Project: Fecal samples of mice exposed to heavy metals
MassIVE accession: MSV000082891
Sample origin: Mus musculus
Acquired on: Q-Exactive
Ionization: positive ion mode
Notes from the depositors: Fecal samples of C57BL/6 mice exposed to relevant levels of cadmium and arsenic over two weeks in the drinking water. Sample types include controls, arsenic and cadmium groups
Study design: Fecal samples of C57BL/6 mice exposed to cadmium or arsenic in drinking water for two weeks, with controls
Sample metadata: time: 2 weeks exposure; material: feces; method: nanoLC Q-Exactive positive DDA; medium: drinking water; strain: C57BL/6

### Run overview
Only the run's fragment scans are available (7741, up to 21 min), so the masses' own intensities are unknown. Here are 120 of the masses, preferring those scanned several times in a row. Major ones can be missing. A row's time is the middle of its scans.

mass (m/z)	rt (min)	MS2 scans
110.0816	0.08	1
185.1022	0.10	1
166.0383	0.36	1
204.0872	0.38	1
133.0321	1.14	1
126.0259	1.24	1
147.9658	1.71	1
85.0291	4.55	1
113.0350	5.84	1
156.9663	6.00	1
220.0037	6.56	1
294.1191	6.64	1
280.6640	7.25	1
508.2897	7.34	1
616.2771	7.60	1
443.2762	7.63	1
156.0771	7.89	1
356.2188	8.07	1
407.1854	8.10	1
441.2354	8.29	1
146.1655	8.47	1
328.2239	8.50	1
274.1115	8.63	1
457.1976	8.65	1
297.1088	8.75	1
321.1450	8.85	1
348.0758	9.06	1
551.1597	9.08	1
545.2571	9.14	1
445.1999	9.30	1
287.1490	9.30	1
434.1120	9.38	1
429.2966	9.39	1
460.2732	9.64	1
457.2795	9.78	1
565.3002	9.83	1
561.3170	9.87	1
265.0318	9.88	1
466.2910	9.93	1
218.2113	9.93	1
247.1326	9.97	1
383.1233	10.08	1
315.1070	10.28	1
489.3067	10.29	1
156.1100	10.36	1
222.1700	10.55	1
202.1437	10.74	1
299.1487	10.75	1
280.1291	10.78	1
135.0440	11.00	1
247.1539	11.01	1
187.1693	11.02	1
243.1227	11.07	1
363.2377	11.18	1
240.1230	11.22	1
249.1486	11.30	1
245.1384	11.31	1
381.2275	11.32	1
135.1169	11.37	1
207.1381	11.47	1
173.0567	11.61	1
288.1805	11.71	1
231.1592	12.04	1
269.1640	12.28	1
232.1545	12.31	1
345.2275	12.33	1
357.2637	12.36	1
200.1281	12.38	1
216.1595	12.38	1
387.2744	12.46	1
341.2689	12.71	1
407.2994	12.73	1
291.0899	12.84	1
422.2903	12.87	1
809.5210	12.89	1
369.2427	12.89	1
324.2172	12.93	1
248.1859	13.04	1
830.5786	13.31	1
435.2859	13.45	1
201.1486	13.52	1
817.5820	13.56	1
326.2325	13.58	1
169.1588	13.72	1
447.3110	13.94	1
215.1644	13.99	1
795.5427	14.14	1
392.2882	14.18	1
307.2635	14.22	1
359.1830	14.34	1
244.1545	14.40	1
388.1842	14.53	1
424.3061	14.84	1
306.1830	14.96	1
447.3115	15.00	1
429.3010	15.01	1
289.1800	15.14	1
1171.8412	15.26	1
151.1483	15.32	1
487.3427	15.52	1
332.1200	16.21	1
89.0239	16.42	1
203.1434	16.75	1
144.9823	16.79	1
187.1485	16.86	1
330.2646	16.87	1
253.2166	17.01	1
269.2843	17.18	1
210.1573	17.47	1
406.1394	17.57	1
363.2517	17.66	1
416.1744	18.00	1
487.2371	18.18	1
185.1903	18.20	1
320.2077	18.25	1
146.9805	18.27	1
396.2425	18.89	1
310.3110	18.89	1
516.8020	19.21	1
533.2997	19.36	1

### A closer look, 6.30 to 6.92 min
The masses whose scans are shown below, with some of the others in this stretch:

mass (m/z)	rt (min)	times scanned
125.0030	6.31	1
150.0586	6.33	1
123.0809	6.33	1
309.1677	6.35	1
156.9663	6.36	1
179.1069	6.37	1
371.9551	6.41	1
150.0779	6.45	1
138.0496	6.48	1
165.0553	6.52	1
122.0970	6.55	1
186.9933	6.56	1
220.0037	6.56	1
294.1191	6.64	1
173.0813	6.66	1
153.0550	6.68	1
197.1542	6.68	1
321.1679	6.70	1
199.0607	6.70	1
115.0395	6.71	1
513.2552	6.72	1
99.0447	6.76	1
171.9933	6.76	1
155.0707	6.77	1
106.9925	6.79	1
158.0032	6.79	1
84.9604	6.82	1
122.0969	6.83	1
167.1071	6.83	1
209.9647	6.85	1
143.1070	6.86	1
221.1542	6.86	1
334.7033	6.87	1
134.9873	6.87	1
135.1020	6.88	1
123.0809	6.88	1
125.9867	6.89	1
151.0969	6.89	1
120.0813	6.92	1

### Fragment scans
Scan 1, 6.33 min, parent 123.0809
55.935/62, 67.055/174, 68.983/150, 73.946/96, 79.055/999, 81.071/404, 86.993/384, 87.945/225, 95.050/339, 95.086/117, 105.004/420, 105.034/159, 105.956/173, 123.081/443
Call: Likely formula C8H10O ([M+H]+, ion C8H11O+).
Assigned peaks: 123.081 C8H11O+ (precursor) | 95.086 C7H11+ | 95.050 C6H7O+ | 81.071 C6H9+ | 79.055 C6H7+ | 67.055 C5H7+
Possible structures for C8H10O [M+H]+ (probability): 1-Phenylethanol, CC(O)c1ccccc1 (6%) | 4-Ethylphenol, CCc1ccc(O)cc1 (4%) | other (90%)

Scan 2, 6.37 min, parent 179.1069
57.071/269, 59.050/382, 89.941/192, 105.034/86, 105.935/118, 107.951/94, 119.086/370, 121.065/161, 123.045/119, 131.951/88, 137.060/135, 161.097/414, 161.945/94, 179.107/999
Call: Likely formula C11H14O2 ([M+H]+, ion C11H15O2+).
Assigned peaks: 179.107 C11H15O2+ (precursor) | 161.097 C11H13O+ | 137.060 C8H9O2+ | 123.045 C7H7O2+ | 121.065 C8H9O+ | 119.086 C9H11+ | 105.034 C7H5O+ | 59.050 C3H7O+ | 57.071 C4H9+
Possible structures for C11H14O2 [M+H]+ (probability): 4-tert-Butylbenzoic acid, CC(C)(C)c1ccc(C(=O)O)cc1 (10%) | 1-[4-(2-hydroxypropan-2-yl)phenyl]ethanone, CC(=O)c1ccc(C(C)(C)O)cc1 (3%) | 2-tert-butylbenzoic acid, CC(C)(C)c1ccccc1C(=O)O (3%) | other (84%)

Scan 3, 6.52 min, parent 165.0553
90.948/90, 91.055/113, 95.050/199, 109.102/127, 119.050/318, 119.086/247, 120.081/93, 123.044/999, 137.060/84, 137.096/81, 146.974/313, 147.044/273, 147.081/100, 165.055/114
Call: Ion formula C9H9O3+; adduct and structure open.
Assigned peaks: 165.055 C9H9O3+ (precursor) | 147.044 C9H7O2+ | 137.060 C8H9O2+ | 123.044 C7H7O2+ | 119.050 C8H7O+ | 95.050 C6H7O+ | 91.055 C7H7+

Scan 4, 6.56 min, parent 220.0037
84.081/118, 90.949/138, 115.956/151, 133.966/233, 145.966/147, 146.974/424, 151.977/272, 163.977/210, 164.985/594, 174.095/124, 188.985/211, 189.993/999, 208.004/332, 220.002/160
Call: Probably not a sample metabolite as such: iron adduct ion, FeC6H12O5+.

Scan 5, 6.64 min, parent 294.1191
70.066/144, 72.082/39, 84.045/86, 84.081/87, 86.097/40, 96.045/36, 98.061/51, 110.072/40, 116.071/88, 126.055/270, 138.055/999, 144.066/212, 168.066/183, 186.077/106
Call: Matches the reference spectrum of N-Acetylmuramic Acid. Formula C11H19NO8, ion [M+H]+, structure OC(=O)C(C)OC1C(O)C(CO)OC(O)C1N=C(C)O.
Assigned peaks: 186.077 C8H12NO4+ | 168.066 C8H10NO3+ | 144.066 C6H10NO3+ | 138.055 C7H8NO2+ | 126.055 C6H8NO2+ | 98.061 C5H8NO+ | 96.045 C5H6NO+ | 84.045 C4H6NO+

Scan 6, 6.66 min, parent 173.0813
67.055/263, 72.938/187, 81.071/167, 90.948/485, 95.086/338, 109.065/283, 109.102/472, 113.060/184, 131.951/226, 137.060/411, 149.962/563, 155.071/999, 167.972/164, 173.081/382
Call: Ion formula C8H13O4+; adduct and structure open. Possibly formed in the source.
Assigned peaks: 173.081 C8H13O4+ (precursor) | 155.071 C8H11O3+ | 137.060 C8H9O2+ | 113.060 C6H9O2+ | 109.065 C7H9O+ | 95.086 C7H11+ | 81.071 C6H9+ | 67.055 C5H7+

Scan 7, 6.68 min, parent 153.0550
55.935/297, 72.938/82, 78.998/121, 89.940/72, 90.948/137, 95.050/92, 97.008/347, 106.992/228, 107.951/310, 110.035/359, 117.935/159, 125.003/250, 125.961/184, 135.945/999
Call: Ion formula C8H9O3+; adduct and structure open. This ion alone may not settle the call. Some main peaks are unassigned, so the spectrum may be mixed.

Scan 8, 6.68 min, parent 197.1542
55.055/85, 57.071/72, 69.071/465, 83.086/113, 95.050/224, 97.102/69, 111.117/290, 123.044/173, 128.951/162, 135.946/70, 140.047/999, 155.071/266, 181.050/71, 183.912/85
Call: Best ion formula, uncertain: C12H21O2+. Some main peaks are unassigned, so the spectrum may be mixed.

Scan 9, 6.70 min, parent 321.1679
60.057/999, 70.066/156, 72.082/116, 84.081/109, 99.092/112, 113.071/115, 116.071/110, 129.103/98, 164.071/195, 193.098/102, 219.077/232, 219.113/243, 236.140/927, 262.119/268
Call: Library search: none. Candidate ion formulas, none certain: C14H21N6O3+, score 0.12. Small ions: 116.071 C5H10NO2+, 113.071 C5H9N2O+, 99.092 C5H11N2+, 84.081 C5H10N+, 72.082 C4H10N+, 70.066 C4H8N+.

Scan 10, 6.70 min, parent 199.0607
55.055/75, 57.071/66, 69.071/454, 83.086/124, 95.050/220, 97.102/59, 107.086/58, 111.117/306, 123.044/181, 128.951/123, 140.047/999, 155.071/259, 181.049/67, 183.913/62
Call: Likely formula C9H10O5 ([M+H]+, ion C9H11O5+).
Assigned peaks: 181.049 C9H9O4+ | 155.071 C8H11O3+ | 140.047 C7H8O3+• | 123.044 C7H7O2+ | 95.050 C6H7O+ | 83.086 C6H11+ | 69.071 C5H9+ | 55.055 C4H7+
Possible structures for C9H10O5 [M+H]+ (probability): Syringic acid, COc1cc(C(=O)O)cc(OC)c1O (28%) | 3-Hydroxy-4,5-dimethoxybenzoic acid, COc1cc(C(=O)O)cc(O)c1OC (13%) | other (59%)

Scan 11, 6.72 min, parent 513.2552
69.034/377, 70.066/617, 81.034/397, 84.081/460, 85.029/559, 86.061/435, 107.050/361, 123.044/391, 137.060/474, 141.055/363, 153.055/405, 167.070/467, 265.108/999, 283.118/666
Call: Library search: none. No formula scored well. Small ions: 86.061 C4H8NO+, 85.029 C4H5O2+, 84.081 C5H10N+, 81.034 C5H5O+, 70.066 C4H8N+, 69.034 C4H5O+.

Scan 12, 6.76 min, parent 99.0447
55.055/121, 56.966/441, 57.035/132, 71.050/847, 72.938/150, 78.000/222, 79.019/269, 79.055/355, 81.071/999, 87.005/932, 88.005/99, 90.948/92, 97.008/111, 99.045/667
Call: Best ion formula, uncertain: C5H7O2+. Some main peaks are unassigned, so the spectrum may be mixed.

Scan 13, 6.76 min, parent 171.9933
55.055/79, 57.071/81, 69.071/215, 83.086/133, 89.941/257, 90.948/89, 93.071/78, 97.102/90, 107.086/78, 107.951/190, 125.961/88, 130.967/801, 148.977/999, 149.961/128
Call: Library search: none. No formula scored well.

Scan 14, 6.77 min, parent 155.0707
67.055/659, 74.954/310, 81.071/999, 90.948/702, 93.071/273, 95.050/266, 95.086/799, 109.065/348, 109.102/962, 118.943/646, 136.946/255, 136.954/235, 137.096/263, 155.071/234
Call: Ion formula C8H11O3+; adduct and structure open.

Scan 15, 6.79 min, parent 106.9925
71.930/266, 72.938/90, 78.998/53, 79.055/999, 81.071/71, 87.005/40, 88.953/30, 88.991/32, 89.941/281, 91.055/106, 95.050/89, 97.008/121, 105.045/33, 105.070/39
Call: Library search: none. No formula scored well.

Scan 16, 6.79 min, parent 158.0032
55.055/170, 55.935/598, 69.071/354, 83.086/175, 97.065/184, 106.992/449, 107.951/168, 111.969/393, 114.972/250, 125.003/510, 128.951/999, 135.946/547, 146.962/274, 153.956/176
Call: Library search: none. No formula scored well.

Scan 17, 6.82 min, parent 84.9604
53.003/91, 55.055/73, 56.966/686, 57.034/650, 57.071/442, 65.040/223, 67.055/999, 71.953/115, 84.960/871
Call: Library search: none. No formula scored well. Neutral losses: CO to 56.966.

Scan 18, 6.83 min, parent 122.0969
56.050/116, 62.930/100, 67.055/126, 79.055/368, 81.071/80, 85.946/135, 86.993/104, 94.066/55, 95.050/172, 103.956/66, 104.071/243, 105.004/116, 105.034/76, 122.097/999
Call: Best ion formula, uncertain: C8H12N+. This ion alone may not settle the call.

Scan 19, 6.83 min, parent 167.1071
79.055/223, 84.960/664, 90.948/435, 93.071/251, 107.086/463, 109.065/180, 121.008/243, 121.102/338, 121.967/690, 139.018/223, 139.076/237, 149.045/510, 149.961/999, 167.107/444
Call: Likely formula C10H14O2 ([M+H]+, ion C10H15O2+). Some main peaks are unassigned, so the spectrum may be mixed.

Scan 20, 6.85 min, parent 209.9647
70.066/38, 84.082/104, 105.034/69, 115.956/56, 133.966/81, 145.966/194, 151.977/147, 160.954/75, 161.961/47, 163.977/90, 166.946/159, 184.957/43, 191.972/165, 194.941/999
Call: Likely inorganic or metal-containing ion.

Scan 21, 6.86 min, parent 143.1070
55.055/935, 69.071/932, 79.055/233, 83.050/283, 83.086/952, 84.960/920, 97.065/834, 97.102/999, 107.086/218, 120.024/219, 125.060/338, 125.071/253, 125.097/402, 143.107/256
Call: Likely formula C8H14O2 ([M+H]+, ion C8H15O2+).
Assigned peaks: 143.107 C8H15O2+ (precursor) | 125.097 C8H13O+ | 107.086 C8H11+ | 97.102 C7H13+ | 97.065 C6H9O+ | 83.086 C6H11+ | 83.050 C5H7O+ | 79.055 C6H7+ | 69.071 C5H9+ | 55.055 C4H7+

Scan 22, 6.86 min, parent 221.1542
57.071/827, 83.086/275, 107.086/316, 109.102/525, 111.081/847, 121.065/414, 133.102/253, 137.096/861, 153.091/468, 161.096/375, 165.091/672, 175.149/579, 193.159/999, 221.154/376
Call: The ion at 111.081 would be the monomer if this is a proton-bound dimer. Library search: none. No formula scored well. Neutral losses: CO to 193.159, CH2O2 to 175.149, C4H8 to 165.091, C5H8 to 153.091. Small ions: 133.102 C10H13+, 109.102 C8H13+, 107.086 C8H11+, 83.086 C6H11+, 57.071 C4H9+.

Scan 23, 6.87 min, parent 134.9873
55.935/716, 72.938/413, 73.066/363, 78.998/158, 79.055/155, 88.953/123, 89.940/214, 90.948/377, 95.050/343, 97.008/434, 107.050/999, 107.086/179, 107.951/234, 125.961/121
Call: Likely inorganic or metal-containing ion.

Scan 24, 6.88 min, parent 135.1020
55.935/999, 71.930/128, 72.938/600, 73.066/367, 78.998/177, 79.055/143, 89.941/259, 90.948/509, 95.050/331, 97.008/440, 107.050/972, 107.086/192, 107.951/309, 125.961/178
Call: Likely formula C6H14O3 ([M+H]+, ion C6H15O3+). Some main peaks are unassigned, so the spectrum may be mixed.

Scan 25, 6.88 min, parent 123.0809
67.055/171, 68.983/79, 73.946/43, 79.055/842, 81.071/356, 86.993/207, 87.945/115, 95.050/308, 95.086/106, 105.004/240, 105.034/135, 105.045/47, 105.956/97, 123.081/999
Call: Likely formula C8H10O ([M+H]+, ion C8H11O+).
Assigned peaks: 123.081 C8H11O+ (precursor) | 95.086 C7H11+ | 95.050 C6H7O+ | 81.071 C6H9+ | 79.055 C6H7+ | 67.055 C5H7+
Possible structures for C8H10O [M+H]+ (probability): 1-Phenylethanol, CC(O)c1ccccc1 (6%) | 4-Ethylphenol, CCc1ccc(O)cc1 (4%) | other (90%)

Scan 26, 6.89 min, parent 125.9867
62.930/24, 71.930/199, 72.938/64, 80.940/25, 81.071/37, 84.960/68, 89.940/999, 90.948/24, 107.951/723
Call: Likely inorganic or metal-containing ion.

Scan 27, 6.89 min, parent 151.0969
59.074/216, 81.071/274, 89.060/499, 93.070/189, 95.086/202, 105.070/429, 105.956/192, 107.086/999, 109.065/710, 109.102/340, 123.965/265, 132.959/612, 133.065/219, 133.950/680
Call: Best ion formula, uncertain: C6H15O4+. Some main peaks are unassigned, so the spectrum may be mixed.

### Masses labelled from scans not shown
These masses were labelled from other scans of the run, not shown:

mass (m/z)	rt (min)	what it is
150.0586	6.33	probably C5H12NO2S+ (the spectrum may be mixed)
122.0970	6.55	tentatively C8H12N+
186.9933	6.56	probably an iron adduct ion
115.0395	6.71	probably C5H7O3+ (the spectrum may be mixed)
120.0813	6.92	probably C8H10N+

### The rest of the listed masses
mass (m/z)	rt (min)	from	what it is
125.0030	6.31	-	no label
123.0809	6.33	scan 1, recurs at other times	probably C8H10O [M+H]+ (perhaps background, or a peak's tail)
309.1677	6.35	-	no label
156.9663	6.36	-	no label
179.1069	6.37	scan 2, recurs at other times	probably C11H14O2 [M+H]+ (perhaps background, or a peak's tail)
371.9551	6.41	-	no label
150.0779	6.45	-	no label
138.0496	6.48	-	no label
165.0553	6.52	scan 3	C9H9O3+
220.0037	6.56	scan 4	probably an iron adduct ion
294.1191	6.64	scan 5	putatively N-Acetylmuramic Acid, C11H19NO8 [M+H]+
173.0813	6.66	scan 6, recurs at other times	C8H13O4+ (perhaps background, or a peak's tail)
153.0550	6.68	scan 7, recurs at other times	probably C8H9O3+ (the spectrum may be mixed) (perhaps background, or a peak's tail)
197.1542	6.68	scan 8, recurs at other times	tentatively C12H21O2+ (the spectrum may be mixed) (perhaps background, or a peak's tail)
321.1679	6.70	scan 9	no label
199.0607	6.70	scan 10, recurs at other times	probably C9H10O5 [M+H]+ (perhaps background, or a peak's tail)
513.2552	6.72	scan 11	no label
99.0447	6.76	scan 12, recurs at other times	tentatively C5H7O2+ (the spectrum may be mixed) (perhaps background, or a peak's tail)
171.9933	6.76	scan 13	no label
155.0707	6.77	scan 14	probably C8H11O3+
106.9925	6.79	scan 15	no label
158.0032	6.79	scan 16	no label
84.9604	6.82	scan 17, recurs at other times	no label (perhaps background, or a peak's tail)
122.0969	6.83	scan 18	tentatively C8H12N+
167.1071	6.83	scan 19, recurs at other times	probably C10H14O2 [M+H]+ (the spectrum may be mixed) (perhaps background, or a peak's tail)
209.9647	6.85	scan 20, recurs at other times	probably an inorganic or metal-containing ion (perhaps background, or a peak's tail)
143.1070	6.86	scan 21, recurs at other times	probably C8H14O2 [M+H]+ (perhaps background, or a peak's tail)
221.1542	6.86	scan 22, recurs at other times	no label (perhaps background, or a peak's tail)
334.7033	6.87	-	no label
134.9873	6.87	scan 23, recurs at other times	probably an inorganic or metal-containing ion (perhaps background, or a peak's tail)
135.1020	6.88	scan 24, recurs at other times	probably C6H14O3 [M+H]+ (the spectrum may be mixed) (perhaps background, or a peak's tail)
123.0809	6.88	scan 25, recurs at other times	probably C8H10O [M+H]+ (perhaps background, or a peak's tail)
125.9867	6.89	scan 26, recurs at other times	probably an inorganic or metal-containing ion (perhaps background, or a peak's tail)
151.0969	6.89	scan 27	tentatively C6H15O4+ (the spectrum may be mixed)